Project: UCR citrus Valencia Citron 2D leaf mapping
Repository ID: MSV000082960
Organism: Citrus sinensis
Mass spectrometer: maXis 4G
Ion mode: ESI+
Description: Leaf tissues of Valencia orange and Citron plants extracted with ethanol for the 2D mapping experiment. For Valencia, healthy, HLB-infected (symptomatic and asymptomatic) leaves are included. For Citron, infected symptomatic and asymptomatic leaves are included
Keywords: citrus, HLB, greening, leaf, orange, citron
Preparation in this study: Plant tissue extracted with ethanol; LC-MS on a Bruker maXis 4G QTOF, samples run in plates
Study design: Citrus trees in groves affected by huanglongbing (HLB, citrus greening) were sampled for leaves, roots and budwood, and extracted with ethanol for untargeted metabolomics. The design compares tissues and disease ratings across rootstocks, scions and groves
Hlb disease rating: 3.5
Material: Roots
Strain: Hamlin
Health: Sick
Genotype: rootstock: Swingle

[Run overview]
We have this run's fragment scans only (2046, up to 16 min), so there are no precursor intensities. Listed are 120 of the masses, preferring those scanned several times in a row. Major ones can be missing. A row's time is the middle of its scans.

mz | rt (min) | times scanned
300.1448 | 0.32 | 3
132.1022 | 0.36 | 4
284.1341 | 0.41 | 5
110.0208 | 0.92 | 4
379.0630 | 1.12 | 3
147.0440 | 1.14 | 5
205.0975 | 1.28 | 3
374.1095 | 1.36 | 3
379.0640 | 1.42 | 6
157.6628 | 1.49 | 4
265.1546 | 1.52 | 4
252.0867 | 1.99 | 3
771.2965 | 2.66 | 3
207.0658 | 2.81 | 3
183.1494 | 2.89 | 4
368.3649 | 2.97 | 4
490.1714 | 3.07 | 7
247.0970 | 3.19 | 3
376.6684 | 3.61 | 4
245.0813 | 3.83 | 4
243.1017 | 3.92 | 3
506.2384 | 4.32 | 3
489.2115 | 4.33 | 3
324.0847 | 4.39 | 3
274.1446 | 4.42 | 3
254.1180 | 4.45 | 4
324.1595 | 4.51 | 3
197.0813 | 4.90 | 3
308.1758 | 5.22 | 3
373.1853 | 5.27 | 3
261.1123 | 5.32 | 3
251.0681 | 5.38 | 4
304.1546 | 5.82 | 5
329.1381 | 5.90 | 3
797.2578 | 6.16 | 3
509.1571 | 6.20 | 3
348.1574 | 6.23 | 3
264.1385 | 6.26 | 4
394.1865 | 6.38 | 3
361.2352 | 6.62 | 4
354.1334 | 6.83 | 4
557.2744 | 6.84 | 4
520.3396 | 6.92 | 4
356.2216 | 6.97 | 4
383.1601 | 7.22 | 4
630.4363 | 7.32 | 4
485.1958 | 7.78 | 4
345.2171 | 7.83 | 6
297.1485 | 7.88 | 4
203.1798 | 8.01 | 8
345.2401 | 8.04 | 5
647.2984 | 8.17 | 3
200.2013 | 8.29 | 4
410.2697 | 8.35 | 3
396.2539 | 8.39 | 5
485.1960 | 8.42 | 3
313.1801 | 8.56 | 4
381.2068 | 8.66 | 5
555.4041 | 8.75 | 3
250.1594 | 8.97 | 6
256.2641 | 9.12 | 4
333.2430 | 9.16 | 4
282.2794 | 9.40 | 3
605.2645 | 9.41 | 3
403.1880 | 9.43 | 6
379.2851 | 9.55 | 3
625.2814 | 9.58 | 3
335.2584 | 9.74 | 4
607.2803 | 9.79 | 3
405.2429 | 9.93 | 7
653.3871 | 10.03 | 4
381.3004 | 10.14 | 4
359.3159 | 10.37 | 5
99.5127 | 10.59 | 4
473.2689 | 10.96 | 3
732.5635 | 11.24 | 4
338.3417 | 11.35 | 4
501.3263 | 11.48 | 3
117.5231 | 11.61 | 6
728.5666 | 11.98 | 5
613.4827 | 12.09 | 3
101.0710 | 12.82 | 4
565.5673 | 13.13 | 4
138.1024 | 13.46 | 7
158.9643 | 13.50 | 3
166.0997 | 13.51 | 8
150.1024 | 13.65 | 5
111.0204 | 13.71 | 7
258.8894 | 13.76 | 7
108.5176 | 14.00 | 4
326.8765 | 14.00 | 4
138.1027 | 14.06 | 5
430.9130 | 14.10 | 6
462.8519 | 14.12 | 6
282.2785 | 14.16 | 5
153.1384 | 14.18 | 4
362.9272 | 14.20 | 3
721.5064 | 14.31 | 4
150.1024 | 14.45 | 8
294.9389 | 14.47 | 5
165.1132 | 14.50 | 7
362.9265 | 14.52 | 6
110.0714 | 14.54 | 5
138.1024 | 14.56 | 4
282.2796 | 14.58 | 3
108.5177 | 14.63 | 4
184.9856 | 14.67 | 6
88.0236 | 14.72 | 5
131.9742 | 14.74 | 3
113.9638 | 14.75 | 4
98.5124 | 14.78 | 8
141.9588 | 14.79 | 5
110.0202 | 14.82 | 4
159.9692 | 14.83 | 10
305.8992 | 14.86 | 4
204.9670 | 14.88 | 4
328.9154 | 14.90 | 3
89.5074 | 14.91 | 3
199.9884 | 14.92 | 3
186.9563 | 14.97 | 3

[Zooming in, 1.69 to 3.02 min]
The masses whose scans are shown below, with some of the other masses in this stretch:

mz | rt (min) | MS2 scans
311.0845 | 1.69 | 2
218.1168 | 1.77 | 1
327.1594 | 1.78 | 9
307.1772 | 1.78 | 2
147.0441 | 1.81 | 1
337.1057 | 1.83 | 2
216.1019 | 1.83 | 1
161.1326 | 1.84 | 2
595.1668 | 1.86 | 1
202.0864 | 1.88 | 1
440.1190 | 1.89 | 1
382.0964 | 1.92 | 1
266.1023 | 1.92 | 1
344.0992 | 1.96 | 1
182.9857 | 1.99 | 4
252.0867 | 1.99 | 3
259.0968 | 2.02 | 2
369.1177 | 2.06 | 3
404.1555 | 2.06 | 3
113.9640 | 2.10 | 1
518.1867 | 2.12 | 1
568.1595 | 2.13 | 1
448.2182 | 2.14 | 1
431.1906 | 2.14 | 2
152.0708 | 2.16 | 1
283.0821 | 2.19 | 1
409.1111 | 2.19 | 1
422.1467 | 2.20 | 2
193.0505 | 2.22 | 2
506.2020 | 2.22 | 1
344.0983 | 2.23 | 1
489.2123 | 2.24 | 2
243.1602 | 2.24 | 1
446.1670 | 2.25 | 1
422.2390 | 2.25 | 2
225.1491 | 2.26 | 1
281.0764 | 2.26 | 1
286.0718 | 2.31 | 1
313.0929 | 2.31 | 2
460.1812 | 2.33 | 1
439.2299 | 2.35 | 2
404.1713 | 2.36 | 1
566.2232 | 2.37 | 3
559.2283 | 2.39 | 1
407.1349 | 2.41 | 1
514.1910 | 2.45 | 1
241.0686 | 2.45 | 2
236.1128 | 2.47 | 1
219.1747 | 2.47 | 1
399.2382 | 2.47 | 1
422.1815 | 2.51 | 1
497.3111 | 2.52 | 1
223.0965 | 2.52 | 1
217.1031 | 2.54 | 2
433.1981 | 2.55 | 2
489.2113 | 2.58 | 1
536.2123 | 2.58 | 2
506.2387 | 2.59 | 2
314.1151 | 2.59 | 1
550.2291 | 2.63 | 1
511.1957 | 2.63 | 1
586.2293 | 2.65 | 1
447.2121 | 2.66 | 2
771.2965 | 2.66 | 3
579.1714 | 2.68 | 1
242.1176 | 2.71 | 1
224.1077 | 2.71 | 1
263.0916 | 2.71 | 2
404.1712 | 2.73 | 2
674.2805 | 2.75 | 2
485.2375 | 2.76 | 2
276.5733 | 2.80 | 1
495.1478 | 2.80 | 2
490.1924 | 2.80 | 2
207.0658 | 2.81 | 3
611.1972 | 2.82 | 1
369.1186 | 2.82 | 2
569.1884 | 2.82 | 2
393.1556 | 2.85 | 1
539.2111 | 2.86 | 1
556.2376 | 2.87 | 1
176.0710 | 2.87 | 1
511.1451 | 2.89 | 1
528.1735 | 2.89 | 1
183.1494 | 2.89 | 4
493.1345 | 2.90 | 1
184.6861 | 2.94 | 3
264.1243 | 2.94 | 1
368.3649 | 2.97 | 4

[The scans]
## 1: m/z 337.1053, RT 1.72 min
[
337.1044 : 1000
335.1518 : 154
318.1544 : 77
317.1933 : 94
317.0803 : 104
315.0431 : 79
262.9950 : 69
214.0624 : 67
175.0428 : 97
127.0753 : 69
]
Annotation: Best ion formula, uncertain: C18H18NaO5+. This scan alone may not settle the call.

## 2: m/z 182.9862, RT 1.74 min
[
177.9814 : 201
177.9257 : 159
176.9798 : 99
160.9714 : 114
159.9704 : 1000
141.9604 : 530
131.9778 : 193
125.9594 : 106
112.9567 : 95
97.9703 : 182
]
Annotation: Reads as inorganic or metal-containing ion. Estimated probability 0.80.

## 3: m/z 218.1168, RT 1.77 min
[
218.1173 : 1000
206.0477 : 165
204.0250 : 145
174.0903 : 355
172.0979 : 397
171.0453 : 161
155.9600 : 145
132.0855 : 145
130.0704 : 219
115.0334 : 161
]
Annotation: The ion is C13H16NO2+. This scan alone may not settle the call. Much of the strong signal is not assigned to this ion.

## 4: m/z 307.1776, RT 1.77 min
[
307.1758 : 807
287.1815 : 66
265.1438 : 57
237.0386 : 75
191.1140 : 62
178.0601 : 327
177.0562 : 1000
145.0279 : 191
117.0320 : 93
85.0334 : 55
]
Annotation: [M+H]+ of C15H22N4O3, probably Feruloyl agmatine, COc1cc(C=CC(=O)NCCCCNC(=N)N)ccc1O. Estimated probability 0.81. Class: Cinnamic acids and derivatives.
Chance of each structure for C15H22N4O3 [M+H]+: Feruloyl agmatine, COc1cc(C=CC(=O)NCCCCNC(=N)N)ccc1O 0.81 | none of these 0.19
Annotated peaks: 307.1758 precursor | 191.1140 C6H15N4O3+ (loss of C9H8) | 177.0562 C10H9O3+ feruloyl acylium | 145.0279 C9H5O2+ (loss of C6H18N4O)

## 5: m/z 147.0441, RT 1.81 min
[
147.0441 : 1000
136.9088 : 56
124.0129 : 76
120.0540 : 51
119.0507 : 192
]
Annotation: The ion is C9H7O2+. This scan alone may not settle the call.

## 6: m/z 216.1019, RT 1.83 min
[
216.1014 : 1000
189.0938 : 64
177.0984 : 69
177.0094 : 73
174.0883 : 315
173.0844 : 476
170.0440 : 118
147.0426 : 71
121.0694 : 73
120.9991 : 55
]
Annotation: Best ion formula, uncertain: C13H14NO2+.

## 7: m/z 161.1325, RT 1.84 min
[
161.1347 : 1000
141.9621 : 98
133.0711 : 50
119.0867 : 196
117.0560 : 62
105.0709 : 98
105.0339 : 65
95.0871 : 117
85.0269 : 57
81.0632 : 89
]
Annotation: Tentative formulas, best first: C12H17+ 0.42. Neutral losses: C3H6 to 119.0867, C4H8 to 105.0709. Low-mass fragments fit 119.0867 C9H11+, 105.0709 C8H9+, 95.0871 C7H11+.

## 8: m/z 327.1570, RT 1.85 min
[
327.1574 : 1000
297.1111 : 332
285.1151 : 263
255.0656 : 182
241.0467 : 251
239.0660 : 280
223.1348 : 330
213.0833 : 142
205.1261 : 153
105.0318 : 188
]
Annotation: No annotation.

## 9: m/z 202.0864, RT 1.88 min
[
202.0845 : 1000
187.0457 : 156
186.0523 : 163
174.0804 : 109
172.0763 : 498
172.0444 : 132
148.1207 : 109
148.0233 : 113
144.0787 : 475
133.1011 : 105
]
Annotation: The ion is C12H12NO2+. This scan alone may not settle the call.

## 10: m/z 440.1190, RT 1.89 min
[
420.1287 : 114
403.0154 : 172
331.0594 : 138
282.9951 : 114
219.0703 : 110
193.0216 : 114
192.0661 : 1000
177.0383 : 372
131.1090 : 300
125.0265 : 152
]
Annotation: Ion C19H22NO11+, likely [M+H]+ of C19H21NO11; structure open. Estimated probability 0.78. Class: Organooxygen compounds. This scan alone may not settle the call.
Annotated peaks: 192.0661 C10H10NO3+ | 177.0383 C6H9O6+

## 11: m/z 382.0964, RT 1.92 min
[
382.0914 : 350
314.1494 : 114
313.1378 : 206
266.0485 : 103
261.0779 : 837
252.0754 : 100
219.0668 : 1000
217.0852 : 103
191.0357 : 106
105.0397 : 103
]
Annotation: Ion C17H20NO7S+, likely [M+H]+ of C17H19NO7S; structure open. This scan alone may not settle the call. Estimated probability 0.71.
Annotated peaks: 382.0914 precursor | 266.0485 C12H12NO4S+ (loss of C5H8O3) | 217.0852 C13H13O3+ (loss of C4H7NO4S)

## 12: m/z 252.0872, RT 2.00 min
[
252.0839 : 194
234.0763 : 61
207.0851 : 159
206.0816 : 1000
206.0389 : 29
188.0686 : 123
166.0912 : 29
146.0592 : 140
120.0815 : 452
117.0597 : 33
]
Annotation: [M+H]+ of C12H13NO5, probably n-carboxyacetyl-d-phenylalanine, O=C(O)CC(=O)NC(Cc1ccccc1)C(=O)O. Estimated probability 0.72. Class: Carboxylic acids and derivatives.
Chance of each structure for C12H13NO5 [M+H]+: n-carboxyacetyl-d-phenylalanine, O=C(O)CC(=O)NC(Cc1ccccc1)C(=O)O 0.72 | none of these 0.28
Annotated peaks: 252.0839 precursor | 234.0763 C12H12NO4+ (loss of H2O) | 206.0816 C11H12NO3+ (loss of CH2O2) | 146.0592 C9H8NO+ (loss of C3H6O4) | 120.0815 C8H10N+ phenylalanine immonium

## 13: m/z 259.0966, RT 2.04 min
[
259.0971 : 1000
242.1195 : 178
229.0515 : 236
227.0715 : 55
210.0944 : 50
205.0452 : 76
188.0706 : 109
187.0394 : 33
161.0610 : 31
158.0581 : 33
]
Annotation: Best ion formula, uncertain: C15H15O4+.

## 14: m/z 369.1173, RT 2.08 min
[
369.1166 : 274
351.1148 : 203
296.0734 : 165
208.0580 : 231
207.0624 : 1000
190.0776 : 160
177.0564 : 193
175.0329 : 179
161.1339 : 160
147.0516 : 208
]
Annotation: The ion is C17H21O9+. This scan alone may not settle the call. Much of the strong signal is not assigned to this ion.

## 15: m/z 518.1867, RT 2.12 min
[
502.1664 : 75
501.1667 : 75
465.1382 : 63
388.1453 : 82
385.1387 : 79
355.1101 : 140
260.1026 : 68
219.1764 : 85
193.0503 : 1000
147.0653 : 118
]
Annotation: Ion C22H32NO13+, likely [M+NH4]+ of C22H28O13; structure open. Estimated probability 0.83.
Chance of each structure for C22H28O13 [M+NH4]+: COc1cc2ccc(=O)oc2cc1OC1OC(COC2OC(C)C(O)C(O)C2O)C(O)C(O)C1O 0.09 | COc1cc(OC2OC(COC3OC(C)C(O)C(O)C3O)C(O)C(O)C2O)c2oc(=O)ccc2c1 0.03 | none of these 0.88
Annotated peaks: 465.1382 C22H25O11+ (loss of 2 H2O + NH3) | 388.1453 C13H26NO12+ (loss of C9H6O) | 219.1764 C15H23O+ | 193.0503 C10H9O4+ | 147.0653 C6H11O4+

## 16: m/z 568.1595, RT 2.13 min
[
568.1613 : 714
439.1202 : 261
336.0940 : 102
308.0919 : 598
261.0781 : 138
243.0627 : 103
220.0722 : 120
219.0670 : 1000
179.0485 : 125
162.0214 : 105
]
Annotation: Ion C24H30N3O11S+, likely [M+H]+ of C24H29N3O11S; structure open. Estimated probability 0.81. Class: Carboxylic acids and derivatives.
Chance of each structure for C24H29N3O11S [M+H]+: COc1cc2oc(=O)ccc2cc1C(SCC(NC(=O)CCC(N)C(=O)O)C(=O)NCC(=O)O)C(O)C(C)=O 0.10 | CC1(C)Oc2cc(O)c3ccc(=O)oc3c2C(SCC(NC(=O)CCC(N)C(=O)O)C(=O)NCC(=O)O)C1O (in silico) 0.09 | CC1(C)Oc2c(O)cc3ccc(=O)oc3c2C(SCC(NC(=O)CCC(N)C(=O)O)C(=O)NCC(=O)O)C1O (in silico) 0.03 | none of these 0.78
Annotated peaks: 568.1613 precursor | 162.0214 C5H8NO3S+

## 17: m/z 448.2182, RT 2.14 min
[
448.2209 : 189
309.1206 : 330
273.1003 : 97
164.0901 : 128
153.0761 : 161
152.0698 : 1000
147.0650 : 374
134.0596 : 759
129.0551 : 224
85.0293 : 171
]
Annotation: The ion is C20H34NO10+. This scan alone may not settle the call. Estimated probability 0.94.
Annotated peaks: 448.2209 precursor | 309.1206 C12H21O9+ (loss of C8H13NO) | 152.0698 C8H10NO2+ | 147.0650 C6H11O4+ | 129.0551 C6H9O3+ | 85.0293 C4H5O2+

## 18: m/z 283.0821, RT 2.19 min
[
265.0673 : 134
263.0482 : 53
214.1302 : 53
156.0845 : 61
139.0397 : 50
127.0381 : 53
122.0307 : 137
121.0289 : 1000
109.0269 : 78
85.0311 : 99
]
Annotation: Best ion formula, uncertain: C13H15O7+. This scan alone may not settle the call. Estimated probability 0.76.
Annotated peaks: 139.0397 C7H7O3+ (loss of C6H8O4) | 127.0381 C6H7O3+ (loss of C7H8O4) | 121.0289 C7H5O2+ (loss of C6H10O5)

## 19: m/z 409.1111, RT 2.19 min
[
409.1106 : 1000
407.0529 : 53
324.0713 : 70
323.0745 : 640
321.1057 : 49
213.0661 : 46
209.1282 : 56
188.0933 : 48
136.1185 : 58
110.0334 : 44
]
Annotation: Best ion formula, uncertain: C17H22NaO10+. This scan alone may not settle the call. Estimated probability 0.84.

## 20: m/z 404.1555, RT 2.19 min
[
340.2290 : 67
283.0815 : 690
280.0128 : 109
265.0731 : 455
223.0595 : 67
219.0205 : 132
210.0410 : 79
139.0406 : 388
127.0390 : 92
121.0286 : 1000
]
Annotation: Best ion formula, uncertain: C17H26NO10+. This scan alone may not settle the call. Estimated probability 0.73.
Annotated peaks: 283.0815 C13H15O7+ (loss of C4H11NO3) | 223.0595 C11H11O5+ (loss of C6H15NO5) | 210.0410 C9H8NO5+ (loss of C8H18O5) | 127.0390 C6H7O3+ | 121.0286 C7H5O2+

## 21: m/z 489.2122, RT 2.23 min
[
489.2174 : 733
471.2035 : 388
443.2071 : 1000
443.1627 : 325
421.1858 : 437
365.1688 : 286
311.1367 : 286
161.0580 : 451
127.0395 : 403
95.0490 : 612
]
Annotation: Neutral losses: H2O to 471.2035, CH2O2 to 443.2071.

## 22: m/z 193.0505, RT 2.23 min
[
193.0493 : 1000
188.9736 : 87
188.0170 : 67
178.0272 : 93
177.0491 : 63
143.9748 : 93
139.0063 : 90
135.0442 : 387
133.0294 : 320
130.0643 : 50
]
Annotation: Best ion formula, uncertain: C10H9O4+. Estimated probability 0.79.
Annotated peaks: 193.0493 precursor | 135.0442 C8H7O2+ (loss of C2H2O2) | 133.0294 C8H5O2+ (loss of C2H4O2)

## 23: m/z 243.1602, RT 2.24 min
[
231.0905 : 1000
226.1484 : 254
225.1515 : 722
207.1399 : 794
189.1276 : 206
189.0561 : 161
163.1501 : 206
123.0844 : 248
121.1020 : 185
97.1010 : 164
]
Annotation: Best ion formula, uncertain: C13H23O4+. Another ion of the same compound would help confirm this. Much of the strong signal is not assigned to this ion.

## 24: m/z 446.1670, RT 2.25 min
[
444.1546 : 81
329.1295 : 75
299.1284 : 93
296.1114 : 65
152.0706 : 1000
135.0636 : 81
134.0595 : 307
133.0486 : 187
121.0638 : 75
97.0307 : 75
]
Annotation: Ion C19H28NO11+, likely [M+H]+ of C19H27NO11; structure open. Estimated probability 0.89.
Chance of each structure for C19H27NO11 [M+H]+: Lucuminamide, NC(=O)C(OC1OC(COC2OCC(O)C(O)C2O)C(O)C(O)C1O)c1ccccc1 0.15 | NC(=O)C(OC1OC(COC2OCC(O)(CO)C2O)C(O)C(O)C1O)c1ccccc1 (in silico) 0.03 | none of these 0.82
Annotated peaks: 299.1284 C18H19O4+ | 296.1114 C14H18NO6+ (loss of C5H10O5) | 152.0706 C8H10NO2+ | 134.0595 C8H8NO+ | 133.0486 C5H9O4+ | 121.0638 C8H9O+

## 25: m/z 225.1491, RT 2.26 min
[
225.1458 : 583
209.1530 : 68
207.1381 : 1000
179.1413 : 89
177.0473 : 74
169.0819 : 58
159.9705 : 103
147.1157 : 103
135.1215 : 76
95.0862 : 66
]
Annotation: Tentative formulas, best first: C13H21O3+ 0.91. The first would be C13H20O3 as [M+H]+. If C13H21O3+: assigned product ions: 207.1381 C13H19O2+, 147.1157 C11H15+, 95.0862 C7H11+. Neutral losses: H2O to 207.1381.

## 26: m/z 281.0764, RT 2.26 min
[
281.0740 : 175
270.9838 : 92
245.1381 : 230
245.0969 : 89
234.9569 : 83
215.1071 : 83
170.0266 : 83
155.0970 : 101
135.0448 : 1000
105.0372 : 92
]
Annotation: Best ion formula, uncertain: C15H14NaO4+. Another ion of the same compound would help confirm this. Estimated probability 0.86.
Annotated peaks: 135.0448 C8H7O2+ (loss of C7H7NaO2)

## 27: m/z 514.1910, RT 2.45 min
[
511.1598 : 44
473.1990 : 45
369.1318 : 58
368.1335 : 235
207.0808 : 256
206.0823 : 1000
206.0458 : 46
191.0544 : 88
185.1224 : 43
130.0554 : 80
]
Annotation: Ion C23H32NO12+, likely [M+H]+ of C23H31NO12; structure open. Estimated probability 0.91. Class: Quinolines and derivatives. This scan alone may not settle the call.
Chance of each structure for C23H31NO12 [M+H]+: COc1cc(=O)n(C)c2c(OC3OC(COC4OC(C)C(O)C(O)C4O)C(O)C(O)C3O)cccc12 (in silico) 0.13 | none of these 0.87
Annotated peaks: 369.1318 C21H21O6+ | 368.1335 C17H22NO8+ (loss of C6H10O4) | 207.0808 C15H11O+ | 206.0823 C11H12NO3+ | 206.0458 C10H8NO4+ | 191.0544 C7H11O6+

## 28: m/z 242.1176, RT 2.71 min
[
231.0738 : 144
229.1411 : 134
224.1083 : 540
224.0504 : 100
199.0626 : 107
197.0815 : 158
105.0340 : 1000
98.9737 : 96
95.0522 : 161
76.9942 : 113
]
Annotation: Ion C15H16NO2+, likely [M+H]+ of C15H15NO2; structure open. Estimated probability 0.91.
Chance of each structure for C15H15NO2 [M+H]+: Benzamide, N-[(2S)-2-hydroxy-2-phenylethyl]-, O=C(NCC(O)c1ccccc1)c1ccccc1 0.12 | N-[3-(2-hydroxyethyl)phenyl]benzamide, O=C(Nc1cccc(CCO)c1)c1ccccc1 0.04 | N-(4-ethoxyphenyl)benzamide, CCOc1ccc(NC(=O)c2ccccc2)cc1 0.03 | none of these 0.81
Annotated peaks: 224.1083 C15H14NO+ (loss of H2O) | 105.0340 C7H5O+ (loss of C8H11NO)

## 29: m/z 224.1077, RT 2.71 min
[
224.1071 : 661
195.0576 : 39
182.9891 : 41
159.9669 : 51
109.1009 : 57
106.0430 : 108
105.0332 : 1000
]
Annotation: Appears at about the same time as scan 28, and together they fit one molecule, C15H15NO2, as [M+H]+ there and [M+H-H2O]+ here. The ion is then C15H14NO+.
Annotated peaks: 224.1071 precursor | 105.0332 C7H5O+ (loss of C8H9N)

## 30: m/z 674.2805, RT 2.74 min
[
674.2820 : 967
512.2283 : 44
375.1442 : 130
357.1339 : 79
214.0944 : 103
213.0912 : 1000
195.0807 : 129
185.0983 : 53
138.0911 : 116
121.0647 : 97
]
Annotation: Best ion formula, uncertain: C34H44NO13+. Estimated probability 0.69.
Annotated peaks: 674.2820 precursor | 512.2283 C28H34NO8+ (loss of C6H10O5) | 375.1442 C20H23O7+ | 357.1339 C20H21O6+ | 213.0912 C14H13O2+ | 195.0807 C14H11O+ | 138.0911 C8H12NO+ | 121.0647 C8H9O+

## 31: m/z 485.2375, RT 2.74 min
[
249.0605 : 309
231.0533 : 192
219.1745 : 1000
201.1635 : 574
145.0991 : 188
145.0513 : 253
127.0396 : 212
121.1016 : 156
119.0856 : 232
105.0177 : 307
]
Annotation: The ion is C24H37O10+. Estimated probability 0.99. Class: Prenol lipids.
Annotated peaks: 249.0605 C9H13O8+ | 219.1745 C15H23O+ | 201.1635 C15H21+ | 127.0396 C6H7O3+ | 121.1016 C9H13+ | 119.0856 C9H11+ | 105.0177 C3H5O4+

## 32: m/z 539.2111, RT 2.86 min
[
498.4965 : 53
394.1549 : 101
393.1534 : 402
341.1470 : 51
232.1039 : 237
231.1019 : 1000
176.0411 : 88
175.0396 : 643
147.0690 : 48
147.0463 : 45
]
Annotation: Ion C26H35O12+, likely [M+H]+ of C26H34O12; structure open. Estimated probability 0.94. Class: Coumarins and derivatives.
Chance of each structure for C26H34O12 [M+H]+: CC(C)=CCc1c(OC2OC(COC3OC(C)C(O)C(O)C3O)C(O)C(O)C2O)ccc2ccc(=O)oc12 (in silico) 0.18 | none of these 0.82
Annotated peaks: 393.1534 C20H25O8+ (loss of C6H10O4) | 341.1470 C13H25O10+ (loss of C13H10O2) | 231.1019 C14H15O3+ | 175.0396 C10H7O3+

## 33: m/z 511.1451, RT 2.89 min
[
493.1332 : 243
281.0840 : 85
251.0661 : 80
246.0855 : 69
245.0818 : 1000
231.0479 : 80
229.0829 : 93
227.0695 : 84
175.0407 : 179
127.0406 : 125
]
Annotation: The ion is C23H27O13+. Estimated probability 0.98. Class: Coumarins and derivatives.
Annotated peaks: 493.1332 C23H25O12+ (loss of H2O) | 245.0818 C14H13O4+ | 227.0695 C14H11O3+ | 175.0407 C10H7O3+

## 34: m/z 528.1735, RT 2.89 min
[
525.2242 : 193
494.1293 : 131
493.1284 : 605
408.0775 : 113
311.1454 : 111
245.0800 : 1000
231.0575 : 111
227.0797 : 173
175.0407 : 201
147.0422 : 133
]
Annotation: Ion C23H30NO13+, likely [M+NH4]+ of C23H26O13; structure open. Estimated probability 0.91. Class: Coumarins and derivatives. This scan alone may not settle the call.
Chance of each structure for C23H26O13 [M+NH4]+: CC1(C)Oc2ccc3ccc(=O)oc3c2C(O)C1OC1OC(COC(=O)CC(=O)O)C(O)C(O)C1O (in silico) 0.15 | none of these 0.85
Annotated peaks: 408.0775 C14H18NO13+ (loss of C9H12) | 245.0800 C14H13O4+ | 175.0407 C10H7O3+

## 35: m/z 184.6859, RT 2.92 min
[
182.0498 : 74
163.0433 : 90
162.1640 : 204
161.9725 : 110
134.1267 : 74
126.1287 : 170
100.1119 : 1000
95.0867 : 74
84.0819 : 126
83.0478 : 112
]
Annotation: No confident match or formula.

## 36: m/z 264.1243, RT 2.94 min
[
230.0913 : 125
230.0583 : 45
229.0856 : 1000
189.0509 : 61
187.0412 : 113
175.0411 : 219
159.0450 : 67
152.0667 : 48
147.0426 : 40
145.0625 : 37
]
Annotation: Ion C14H18NO4+, likely [M+NH4]+ of C14H14O4; structure open. Estimated probability 0.96.
Annotated peaks: 229.0856 C14H13O3+ (loss of H2O + NH3) | 159.0450 C10H7O2+ (loss of C4H11NO2)

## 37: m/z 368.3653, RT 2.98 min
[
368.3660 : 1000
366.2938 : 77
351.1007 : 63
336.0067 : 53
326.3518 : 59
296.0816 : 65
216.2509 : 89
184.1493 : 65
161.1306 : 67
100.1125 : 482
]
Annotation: Low-mass fragments fit 100.1125 C6H14N+.

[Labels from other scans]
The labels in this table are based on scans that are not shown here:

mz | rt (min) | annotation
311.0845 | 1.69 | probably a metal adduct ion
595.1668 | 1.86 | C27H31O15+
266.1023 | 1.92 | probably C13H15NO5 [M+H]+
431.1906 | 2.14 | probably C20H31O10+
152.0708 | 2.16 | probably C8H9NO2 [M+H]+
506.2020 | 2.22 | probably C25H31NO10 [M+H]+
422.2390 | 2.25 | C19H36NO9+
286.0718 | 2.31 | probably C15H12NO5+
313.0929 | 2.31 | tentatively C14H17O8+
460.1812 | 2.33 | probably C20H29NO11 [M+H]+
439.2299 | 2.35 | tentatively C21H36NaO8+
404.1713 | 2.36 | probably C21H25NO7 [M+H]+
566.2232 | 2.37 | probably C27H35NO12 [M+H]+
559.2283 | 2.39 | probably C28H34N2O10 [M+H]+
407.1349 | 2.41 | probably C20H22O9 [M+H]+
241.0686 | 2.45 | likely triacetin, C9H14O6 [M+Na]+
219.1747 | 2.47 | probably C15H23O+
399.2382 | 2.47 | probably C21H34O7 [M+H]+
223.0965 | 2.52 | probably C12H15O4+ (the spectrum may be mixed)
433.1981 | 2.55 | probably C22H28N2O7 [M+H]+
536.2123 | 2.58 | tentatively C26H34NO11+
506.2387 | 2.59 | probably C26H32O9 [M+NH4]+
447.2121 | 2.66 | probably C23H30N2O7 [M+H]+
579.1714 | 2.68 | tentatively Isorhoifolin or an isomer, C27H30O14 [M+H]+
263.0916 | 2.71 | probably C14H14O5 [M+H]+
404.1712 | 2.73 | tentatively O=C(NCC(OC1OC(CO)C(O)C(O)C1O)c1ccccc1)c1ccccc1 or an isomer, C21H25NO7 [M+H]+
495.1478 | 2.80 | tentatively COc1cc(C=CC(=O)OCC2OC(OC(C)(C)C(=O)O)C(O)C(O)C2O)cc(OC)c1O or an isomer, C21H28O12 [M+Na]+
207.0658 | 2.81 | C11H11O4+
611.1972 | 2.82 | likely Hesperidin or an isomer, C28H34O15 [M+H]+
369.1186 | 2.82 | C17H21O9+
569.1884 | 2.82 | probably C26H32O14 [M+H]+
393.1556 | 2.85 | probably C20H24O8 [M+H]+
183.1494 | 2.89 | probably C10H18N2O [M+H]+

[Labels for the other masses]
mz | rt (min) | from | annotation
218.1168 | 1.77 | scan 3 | probably C13H16NO2+ (the spectrum may be mixed)
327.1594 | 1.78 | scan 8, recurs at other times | unknown (perhaps background, or a peak's tail)
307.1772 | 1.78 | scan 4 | likely Feruloyl agmatine, C15H22N4O3 [M+H]+
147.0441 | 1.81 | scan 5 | probably C9H7O2+
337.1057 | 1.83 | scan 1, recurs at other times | tentatively C18H18NaO5+ (perhaps background, or a peak's tail)
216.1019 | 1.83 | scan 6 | tentatively C13H14NO2+
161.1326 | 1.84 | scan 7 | unknown
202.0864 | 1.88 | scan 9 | probably C12H12NO2+
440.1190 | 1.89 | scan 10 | probably C19H21NO11 [M+H]+
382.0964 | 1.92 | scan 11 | probably C17H19NO7S [M+H]+
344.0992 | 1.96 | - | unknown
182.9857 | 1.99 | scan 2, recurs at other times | probably an inorganic or metal-containing ion (perhaps background, or a peak's tail)
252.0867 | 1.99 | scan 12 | likely n-carboxyacetyl-d-phenylalanine, C12H13NO5 [M+H]+
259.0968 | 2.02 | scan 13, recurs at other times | tentatively C15H15O4+ (perhaps background, or a peak's tail)
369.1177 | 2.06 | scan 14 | probably C17H21O9+ (the spectrum may be mixed)
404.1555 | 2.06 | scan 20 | tentatively C17H26NO10+
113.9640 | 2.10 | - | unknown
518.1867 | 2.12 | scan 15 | probably C22H28O13 [M+NH4]+
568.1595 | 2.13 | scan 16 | probably C24H29N3O11S [M+H]+
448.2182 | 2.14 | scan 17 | probably C20H34NO10+
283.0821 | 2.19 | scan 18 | tentatively C13H15O7+
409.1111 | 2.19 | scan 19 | tentatively C17H22NaO10+
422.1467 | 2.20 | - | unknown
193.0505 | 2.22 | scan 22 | tentatively C10H9O4+
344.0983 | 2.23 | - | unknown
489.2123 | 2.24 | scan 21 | unknown
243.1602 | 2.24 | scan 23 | tentatively C13H23O4+ (the spectrum may be mixed)
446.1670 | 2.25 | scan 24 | probably C19H27NO11 [M+H]+
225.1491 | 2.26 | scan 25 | unknown
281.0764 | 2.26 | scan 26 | tentatively C15H14NaO4+
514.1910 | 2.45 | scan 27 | probably C23H31NO12 [M+H]+
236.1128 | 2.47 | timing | probably [M+NH4]+ of the molecule that gives 241.0686 (likely triacetin)
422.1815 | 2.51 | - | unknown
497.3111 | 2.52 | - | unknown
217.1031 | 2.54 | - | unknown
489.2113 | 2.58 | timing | probably [M+H]+ of the molecule that gives 506.2387 (C26H32O9)
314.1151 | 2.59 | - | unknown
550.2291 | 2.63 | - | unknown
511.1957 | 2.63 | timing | probably [M+Na]+ of the molecule that gives 506.2387 (C26H32O9)
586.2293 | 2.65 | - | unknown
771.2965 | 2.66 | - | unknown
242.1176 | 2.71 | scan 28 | probably C15H15NO2 [M+H]+
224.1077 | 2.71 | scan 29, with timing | probably [M+H-H2O]+ of the molecule that gives 242.1176 (C15H15NO2)
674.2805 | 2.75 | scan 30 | tentatively C34H44NO13+
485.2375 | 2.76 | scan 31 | C24H37O10+
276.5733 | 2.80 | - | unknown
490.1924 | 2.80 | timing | probably [M+NH4]+ of the molecule that gives 495.1478 (C21H28O12)
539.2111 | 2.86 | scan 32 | probably C26H34O12 [M+H]+
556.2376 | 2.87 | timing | probably [M+NH4]+ of the molecule that gives 539.2111 (C26H34O12)
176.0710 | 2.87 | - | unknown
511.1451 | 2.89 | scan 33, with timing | probably [M+H]+ of the molecule that gives 528.1735 (C23H26O13)
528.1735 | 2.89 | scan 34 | probably C23H26O13 [M+NH4]+
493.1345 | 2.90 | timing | probably [M+H-H2O]+ of the molecule that gives 528.1735 (C23H26O13)
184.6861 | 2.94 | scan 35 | unknown
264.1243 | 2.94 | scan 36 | probably C14H14O4 [M+NH4]+
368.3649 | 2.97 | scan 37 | unknown

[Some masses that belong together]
- At 2.45 min, 2 masses probably come from one molecule, likely triacetin (C9H14O6): 241.0686 [M+Na]+ and 236.1128 [M+NH4]+.
- At 2.59 min, 3 masses probably come from one molecule, C26H32O9: 506.2387 [M+NH4]+, 489.2113 [M+H]+ and 511.1957 [M+Na]+.
- At 2.71 min, 2 masses probably come from one molecule, C15H15NO2: 242.1176 [M+H]+ and 224.1077 [M+H-H2O]+.
- At 2.80 min, 2 masses probably come from one molecule, tentatively COc1cc(C=CC(=O)OCC2OC(OC(C)(C)C(=O)O)C(O)C(O)C2O)cc(OC)c1O or an isomer (C21H28O12): 495.1478 [M+Na]+ and 490.1924 [M+NH4]+.
- At 2.86 min, 2 masses probably come from one molecule, C26H34O12: 539.2111 [M+H]+ and 556.2376 [M+NH4]+.
- At 2.89 min, 3 masses probably come from one molecule, C23H26O13: 528.1735 [M+NH4]+, 511.1451 [M+H]+ and 493.1345 [M+H-H2O]+.